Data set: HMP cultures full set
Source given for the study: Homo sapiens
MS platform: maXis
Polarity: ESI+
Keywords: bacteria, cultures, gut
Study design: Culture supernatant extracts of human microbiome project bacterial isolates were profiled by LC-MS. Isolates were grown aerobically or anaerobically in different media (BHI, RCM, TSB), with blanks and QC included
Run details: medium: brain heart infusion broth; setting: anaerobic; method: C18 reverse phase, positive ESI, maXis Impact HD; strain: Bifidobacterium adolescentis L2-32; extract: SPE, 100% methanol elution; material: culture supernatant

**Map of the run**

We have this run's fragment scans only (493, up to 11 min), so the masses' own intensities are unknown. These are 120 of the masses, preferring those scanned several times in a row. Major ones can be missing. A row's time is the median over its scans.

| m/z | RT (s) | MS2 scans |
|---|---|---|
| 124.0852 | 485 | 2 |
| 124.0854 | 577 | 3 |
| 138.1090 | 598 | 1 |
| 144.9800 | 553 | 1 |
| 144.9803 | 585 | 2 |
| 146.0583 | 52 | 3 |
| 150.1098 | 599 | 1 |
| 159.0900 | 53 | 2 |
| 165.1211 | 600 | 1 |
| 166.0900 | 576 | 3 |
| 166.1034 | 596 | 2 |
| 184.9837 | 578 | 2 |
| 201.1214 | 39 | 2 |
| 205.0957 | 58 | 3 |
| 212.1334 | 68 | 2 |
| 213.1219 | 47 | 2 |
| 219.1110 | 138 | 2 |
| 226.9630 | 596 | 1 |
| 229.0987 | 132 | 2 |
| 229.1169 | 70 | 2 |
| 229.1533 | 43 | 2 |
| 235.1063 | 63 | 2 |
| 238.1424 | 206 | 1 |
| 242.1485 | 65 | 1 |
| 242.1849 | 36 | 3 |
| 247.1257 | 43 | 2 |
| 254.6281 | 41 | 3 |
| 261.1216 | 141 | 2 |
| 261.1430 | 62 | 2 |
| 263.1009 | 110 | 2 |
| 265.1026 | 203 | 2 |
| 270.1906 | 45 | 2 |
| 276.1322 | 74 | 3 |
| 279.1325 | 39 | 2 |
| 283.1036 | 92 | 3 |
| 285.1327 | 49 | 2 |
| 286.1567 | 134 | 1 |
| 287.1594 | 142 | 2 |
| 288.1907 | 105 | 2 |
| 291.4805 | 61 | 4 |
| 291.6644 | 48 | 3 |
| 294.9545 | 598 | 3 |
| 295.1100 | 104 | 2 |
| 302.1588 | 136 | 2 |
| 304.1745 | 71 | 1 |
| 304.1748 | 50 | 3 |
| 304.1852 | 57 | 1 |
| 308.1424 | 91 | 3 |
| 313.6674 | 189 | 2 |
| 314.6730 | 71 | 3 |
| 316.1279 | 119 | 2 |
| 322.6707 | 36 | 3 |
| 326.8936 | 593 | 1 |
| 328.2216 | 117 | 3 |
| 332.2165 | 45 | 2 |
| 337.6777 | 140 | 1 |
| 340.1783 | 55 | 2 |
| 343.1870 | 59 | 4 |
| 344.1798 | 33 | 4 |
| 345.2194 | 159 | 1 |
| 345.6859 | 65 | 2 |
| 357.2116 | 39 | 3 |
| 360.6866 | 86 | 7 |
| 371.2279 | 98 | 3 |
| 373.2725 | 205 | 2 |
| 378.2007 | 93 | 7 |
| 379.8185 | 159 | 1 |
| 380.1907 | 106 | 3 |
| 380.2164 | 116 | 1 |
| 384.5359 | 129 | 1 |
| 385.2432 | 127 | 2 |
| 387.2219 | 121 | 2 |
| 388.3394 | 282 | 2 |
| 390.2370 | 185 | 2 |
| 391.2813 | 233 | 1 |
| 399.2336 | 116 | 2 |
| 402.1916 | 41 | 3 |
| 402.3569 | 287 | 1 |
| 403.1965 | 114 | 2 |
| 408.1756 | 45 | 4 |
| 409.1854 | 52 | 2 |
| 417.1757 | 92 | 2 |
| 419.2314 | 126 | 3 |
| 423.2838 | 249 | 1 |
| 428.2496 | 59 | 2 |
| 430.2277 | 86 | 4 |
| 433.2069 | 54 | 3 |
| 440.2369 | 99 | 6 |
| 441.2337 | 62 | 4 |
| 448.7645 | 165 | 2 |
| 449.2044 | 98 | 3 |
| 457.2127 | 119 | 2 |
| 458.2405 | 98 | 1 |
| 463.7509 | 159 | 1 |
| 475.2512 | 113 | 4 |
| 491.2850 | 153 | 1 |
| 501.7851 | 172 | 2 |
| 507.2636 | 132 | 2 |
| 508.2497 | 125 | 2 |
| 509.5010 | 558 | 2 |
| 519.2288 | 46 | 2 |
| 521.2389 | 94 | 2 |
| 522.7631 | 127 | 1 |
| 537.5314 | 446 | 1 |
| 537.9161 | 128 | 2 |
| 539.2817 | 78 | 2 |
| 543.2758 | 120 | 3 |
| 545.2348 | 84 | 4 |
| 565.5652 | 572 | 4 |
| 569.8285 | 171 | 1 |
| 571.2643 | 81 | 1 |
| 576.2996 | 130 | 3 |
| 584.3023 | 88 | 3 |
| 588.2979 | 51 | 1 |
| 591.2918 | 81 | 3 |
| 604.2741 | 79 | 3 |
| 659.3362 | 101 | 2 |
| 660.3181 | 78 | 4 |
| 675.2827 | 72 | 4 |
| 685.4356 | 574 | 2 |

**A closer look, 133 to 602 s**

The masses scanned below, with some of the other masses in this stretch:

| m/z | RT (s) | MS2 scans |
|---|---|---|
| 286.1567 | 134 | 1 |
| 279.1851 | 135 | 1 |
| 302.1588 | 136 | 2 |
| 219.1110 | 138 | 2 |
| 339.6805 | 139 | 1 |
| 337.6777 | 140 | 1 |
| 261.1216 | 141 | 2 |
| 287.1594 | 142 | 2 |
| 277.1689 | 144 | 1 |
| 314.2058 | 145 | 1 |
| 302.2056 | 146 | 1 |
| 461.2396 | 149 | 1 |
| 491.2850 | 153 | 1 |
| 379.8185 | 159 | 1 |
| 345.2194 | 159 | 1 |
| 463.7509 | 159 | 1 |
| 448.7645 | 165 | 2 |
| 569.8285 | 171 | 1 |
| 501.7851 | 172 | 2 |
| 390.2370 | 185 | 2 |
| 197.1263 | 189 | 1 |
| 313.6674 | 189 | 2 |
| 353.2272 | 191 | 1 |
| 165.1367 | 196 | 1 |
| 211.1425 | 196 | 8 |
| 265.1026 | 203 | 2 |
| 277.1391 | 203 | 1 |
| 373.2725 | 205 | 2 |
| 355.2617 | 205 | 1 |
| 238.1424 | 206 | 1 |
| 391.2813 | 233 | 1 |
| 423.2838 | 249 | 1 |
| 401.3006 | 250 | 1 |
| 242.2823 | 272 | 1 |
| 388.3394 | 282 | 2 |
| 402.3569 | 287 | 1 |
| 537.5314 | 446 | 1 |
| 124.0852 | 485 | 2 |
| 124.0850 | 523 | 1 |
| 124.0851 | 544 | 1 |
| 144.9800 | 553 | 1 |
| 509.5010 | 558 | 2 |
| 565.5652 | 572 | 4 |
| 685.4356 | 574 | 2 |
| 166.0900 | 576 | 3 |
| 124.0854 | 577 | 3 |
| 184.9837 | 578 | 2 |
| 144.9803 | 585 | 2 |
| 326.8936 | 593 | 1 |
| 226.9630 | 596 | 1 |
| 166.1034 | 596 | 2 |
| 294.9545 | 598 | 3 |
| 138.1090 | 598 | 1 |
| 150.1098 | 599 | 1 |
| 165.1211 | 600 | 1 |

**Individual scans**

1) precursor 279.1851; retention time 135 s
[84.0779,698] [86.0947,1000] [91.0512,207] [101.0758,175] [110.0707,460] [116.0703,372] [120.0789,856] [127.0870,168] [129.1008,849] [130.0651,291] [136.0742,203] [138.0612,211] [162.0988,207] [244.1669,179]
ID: Tentative composition C19H23N2+. Some main peaks are unassigned, so the spectrum may be mixed.

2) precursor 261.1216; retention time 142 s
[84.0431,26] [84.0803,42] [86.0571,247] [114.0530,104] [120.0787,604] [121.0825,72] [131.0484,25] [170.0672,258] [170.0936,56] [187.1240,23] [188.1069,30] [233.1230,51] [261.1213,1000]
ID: Tentatively cyclo(Phe-4-Hyp), O=C1C(Cc2ccccc2)N=C(O)C2CC(O)CN12 (C14H16N2O3, [M+H]+). Confidence 0.70. Class: Carboxylic acids and derivatives.
Possible structures for C14H16N2O3 [M+H]+ (probability): cyclo(Phe-4-Hyp), O=C1C(Cc2ccccc2)N=C(O)C2CC(O)CN12 (0.70); cyclo(-L-Phe-D-6-Hyp), O=C1C(Cc2ccccc2)N=C(O)C2(O)CCCN12 (0.10); other (0.20)
Annotated peaks: 261.1213: precursor; 188.1069: C12H14NO+; 170.0672: C7H10N2O3+•; 131.0484: C9H7O+; 84.0803: C5H10N+; 84.0431: C4H6NO+

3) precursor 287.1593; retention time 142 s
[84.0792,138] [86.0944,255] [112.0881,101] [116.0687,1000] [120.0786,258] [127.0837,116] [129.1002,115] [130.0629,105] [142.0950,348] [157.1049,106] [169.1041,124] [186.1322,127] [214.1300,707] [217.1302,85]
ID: Tentative composition C13H23N2O5+. The call may need more than this one scan.

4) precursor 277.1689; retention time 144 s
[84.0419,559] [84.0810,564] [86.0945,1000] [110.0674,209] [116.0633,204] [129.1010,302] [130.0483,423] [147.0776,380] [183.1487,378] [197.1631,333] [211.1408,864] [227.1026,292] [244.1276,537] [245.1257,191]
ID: Fragments with one fitting formula: 84.0810 C5H10N+. Possible markers: 84.0810 (lysine or pipecolate immonium). Formula: undetermined. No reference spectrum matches.

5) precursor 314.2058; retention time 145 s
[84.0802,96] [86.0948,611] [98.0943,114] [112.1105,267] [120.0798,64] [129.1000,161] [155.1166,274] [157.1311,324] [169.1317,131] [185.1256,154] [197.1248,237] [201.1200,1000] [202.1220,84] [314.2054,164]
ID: Composition C15H28N3O4+; not identified further. A better scan would help confirm this. Some main peaks are unassigned, so the spectrum may be mixed.

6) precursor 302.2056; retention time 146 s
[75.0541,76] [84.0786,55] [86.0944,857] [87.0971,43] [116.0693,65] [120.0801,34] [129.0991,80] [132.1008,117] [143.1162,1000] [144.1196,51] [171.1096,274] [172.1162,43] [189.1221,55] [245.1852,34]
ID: Composition C14H28N3O4+; not identified further. A better scan would help confirm this. Some main peaks are unassigned, so the spectrum may be mixed.

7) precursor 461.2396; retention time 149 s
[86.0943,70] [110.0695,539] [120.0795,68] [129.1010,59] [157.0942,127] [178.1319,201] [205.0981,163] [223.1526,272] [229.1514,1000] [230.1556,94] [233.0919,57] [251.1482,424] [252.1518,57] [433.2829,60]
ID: Tentative composition C20H37N4O6S+. A better scan would help confirm this.

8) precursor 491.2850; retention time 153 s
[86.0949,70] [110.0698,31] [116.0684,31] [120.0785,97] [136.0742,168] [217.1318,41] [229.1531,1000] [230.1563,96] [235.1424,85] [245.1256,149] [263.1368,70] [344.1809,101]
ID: Tentative composition C25H39N4O6+. Confidence 0.57.
Annotated peaks: 344.1809: C15H26N3O6+; 263.1368: C14H19N2O3+; 235.1424: C13H19N2O2+; 229.1531: C11H21N2O3+; 217.1318: C13H17N2O+; 86.0949: C5H12N+

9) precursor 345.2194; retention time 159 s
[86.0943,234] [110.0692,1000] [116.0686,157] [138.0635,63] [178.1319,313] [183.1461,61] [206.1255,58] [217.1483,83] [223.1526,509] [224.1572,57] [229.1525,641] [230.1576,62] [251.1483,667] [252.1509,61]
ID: Probably not a sample metabolite as such: magnesium adduct ion, MgC13H34N2O5Na+. Confidence 0.51.

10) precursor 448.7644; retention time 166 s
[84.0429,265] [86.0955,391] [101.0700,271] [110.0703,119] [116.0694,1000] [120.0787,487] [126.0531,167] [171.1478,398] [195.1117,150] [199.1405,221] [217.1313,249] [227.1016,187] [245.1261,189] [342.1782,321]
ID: Fragments with one fitting formula: 116.0694 C5H10NO2+, 101.0700 C4H9N2O+, 86.0955 C5H12N+. Possible markers: 86.0955 (leucine or isoleucine immonium). Formula: undetermined. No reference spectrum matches.

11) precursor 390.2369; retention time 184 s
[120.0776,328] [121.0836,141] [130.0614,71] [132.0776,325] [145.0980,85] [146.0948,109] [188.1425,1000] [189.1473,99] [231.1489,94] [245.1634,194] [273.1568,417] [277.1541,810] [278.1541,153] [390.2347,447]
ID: Tentative composition C21H32N3O4+. Confidence 0.78.
Annotated peaks: 390.2347: precursor; 278.1541: C19H20NO+; 277.1541: C15H21N2O3+; 273.1568: C16H21N2O2+; 245.1634: C15H21N2O+; 231.1489: C14H19N2O+; 188.1425: C13H18N+; 146.0948: C10H12N+; 145.0980: C6H13N2O2+; 130.0614: C4H8N3O2+

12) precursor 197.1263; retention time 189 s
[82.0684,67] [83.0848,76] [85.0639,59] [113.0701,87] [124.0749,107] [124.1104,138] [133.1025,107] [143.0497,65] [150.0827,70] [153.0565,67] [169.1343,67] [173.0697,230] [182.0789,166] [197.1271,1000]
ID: Fragments with one fitting formula: 113.0701 C5H9N2O+, 83.0848 C6H11+. Formula: undetermined. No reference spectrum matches.

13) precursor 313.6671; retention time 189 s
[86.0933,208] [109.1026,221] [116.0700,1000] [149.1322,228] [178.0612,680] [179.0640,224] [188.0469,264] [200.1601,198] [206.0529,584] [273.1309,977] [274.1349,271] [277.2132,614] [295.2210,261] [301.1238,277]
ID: Formula: undetermined. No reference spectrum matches.

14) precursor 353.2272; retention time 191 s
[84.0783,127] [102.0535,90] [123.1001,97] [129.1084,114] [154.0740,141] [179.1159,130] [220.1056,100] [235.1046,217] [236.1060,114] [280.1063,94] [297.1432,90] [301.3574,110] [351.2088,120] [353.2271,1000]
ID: Fragments with one fitting formula: 102.0535 C4H8NO2+. Formula: undetermined. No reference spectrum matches.

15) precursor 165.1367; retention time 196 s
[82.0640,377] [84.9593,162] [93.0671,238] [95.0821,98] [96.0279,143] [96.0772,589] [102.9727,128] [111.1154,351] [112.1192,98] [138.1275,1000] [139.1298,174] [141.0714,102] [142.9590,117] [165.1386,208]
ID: Fragments with one fitting formula: 138.1275 C9H16N+, 111.1154 C8H15+. Formula: undetermined. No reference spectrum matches.

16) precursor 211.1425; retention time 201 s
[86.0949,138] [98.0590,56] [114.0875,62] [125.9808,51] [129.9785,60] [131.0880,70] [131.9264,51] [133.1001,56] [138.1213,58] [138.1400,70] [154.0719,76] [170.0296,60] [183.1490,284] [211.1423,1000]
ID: Composition C11H19N2O2+; not identified further. A better scan would help confirm this.

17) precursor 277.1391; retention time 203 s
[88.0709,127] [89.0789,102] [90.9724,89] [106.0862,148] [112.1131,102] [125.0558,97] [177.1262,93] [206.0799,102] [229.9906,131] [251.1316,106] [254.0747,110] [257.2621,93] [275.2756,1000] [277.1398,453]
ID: Tentative composition C14H22NaO4+. Another ion of the same compound would help confirm this. Some main peaks are unassigned, so the spectrum may be mixed.

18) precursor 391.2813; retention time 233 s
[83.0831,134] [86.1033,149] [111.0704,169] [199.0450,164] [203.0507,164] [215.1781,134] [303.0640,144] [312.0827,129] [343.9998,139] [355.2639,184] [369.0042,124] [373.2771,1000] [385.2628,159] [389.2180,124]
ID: Composition C24H39O4+; not identified further. A better scan would help confirm this.

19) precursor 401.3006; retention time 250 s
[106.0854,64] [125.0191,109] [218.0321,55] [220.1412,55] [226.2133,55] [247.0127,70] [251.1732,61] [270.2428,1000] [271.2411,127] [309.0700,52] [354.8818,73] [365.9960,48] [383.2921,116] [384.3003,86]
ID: Tentative formulas, best first: C21H41N2O5+, score 0.89. If right, neutral C21H40N2O5, [M+H]+. Under C21H41N2O5+: peaks explained: 383.2921 C21H39N2O4+, 271.2411 C20H31+, 270.2428 C16H32NO2+, 106.0854 C4H12NO2+. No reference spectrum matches.

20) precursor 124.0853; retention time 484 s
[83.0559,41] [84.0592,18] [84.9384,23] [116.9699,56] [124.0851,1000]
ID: Tentative composition C4H11N3Na+. A better scan would help confirm this.

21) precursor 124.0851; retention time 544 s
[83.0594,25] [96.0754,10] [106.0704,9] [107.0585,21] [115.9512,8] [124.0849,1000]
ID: Tentative composition C4H11N3Na+. Confidence 0.51.
Annotated peaks: 124.0849: precursor; 107.0585: C4H8N2Na+; 83.0594: C4H7N2+

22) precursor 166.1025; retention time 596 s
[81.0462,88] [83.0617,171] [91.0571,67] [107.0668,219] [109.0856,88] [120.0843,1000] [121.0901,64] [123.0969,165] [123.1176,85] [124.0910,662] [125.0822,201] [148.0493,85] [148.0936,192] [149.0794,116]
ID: Losses from the precursor: C2H2O to 124.0910, HNCO to 123.0969. Formula: undetermined. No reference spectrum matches.

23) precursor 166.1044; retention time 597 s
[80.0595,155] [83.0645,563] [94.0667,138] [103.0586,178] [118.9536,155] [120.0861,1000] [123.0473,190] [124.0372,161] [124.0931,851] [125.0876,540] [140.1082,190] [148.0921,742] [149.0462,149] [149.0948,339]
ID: Losses from the precursor: C2H2O to 124.0931. Formula: undetermined. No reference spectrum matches.

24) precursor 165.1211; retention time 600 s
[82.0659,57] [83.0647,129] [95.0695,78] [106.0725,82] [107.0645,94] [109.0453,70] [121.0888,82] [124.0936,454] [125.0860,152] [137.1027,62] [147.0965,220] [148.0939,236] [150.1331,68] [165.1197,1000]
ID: Losses from the precursor: NH3 to 148.0939. Formula: undetermined. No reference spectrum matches.

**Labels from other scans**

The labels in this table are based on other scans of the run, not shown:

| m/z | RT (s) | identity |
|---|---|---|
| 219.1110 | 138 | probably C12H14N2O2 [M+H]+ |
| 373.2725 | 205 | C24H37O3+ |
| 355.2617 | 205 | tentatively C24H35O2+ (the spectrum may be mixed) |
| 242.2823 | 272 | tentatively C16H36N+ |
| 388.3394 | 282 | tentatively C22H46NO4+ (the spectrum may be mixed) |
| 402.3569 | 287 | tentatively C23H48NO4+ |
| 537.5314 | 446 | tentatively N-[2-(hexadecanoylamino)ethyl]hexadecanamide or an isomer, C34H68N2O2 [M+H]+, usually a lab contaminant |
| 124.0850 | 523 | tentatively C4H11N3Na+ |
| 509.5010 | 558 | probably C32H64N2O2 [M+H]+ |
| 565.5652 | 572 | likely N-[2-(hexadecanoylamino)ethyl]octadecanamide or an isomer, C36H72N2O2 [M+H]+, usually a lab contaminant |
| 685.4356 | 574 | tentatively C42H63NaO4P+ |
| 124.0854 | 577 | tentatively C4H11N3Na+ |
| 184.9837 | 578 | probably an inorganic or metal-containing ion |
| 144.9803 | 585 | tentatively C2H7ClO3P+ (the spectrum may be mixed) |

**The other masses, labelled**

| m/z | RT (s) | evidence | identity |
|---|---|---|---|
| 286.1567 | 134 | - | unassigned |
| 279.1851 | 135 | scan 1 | tentatively C19H23N2+ (the spectrum may be mixed) |
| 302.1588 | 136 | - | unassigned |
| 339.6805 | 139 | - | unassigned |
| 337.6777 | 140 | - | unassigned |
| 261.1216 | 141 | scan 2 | tentatively cyclo(Phe-4-Hyp), C14H16N2O3 [M+H]+ |
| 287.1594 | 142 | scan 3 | tentatively C13H23N2O5+ |
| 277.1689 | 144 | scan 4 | unassigned |
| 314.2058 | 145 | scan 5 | probably C15H28N3O4+ (the spectrum may be mixed) |
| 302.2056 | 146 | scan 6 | probably C14H28N3O4+ (the spectrum may be mixed) |
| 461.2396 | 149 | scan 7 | tentatively C20H37N4O6S+ |
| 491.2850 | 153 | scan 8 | tentatively C25H39N4O6+ |
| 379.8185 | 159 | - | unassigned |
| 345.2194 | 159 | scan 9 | probably a magnesium adduct ion |
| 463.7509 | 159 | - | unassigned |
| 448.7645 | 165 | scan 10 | unassigned |
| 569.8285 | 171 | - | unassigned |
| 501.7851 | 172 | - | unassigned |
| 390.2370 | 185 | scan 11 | tentatively C21H32N3O4+ |
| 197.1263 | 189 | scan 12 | unassigned |
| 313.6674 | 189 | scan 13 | unassigned |
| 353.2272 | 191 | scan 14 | unassigned |
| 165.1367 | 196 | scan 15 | unassigned |
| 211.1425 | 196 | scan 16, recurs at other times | probably C11H19N2O2+ (perhaps background, or a peak's tail) |
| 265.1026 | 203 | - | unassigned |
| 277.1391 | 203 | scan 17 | tentatively C14H22NaO4+ (the spectrum may be mixed) |
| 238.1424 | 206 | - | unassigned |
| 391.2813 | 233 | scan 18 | probably C24H39O4+ |
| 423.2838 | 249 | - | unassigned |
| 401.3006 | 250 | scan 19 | unassigned |
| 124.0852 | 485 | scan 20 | tentatively C4H11N3Na+ |
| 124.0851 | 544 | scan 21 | tentatively C4H11N3Na+ |
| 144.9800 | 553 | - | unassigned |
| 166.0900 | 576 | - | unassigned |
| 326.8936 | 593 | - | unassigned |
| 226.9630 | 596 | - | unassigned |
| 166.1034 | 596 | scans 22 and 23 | unassigned |
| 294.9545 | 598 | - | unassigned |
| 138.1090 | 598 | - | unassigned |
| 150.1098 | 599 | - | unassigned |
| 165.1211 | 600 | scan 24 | unassigned |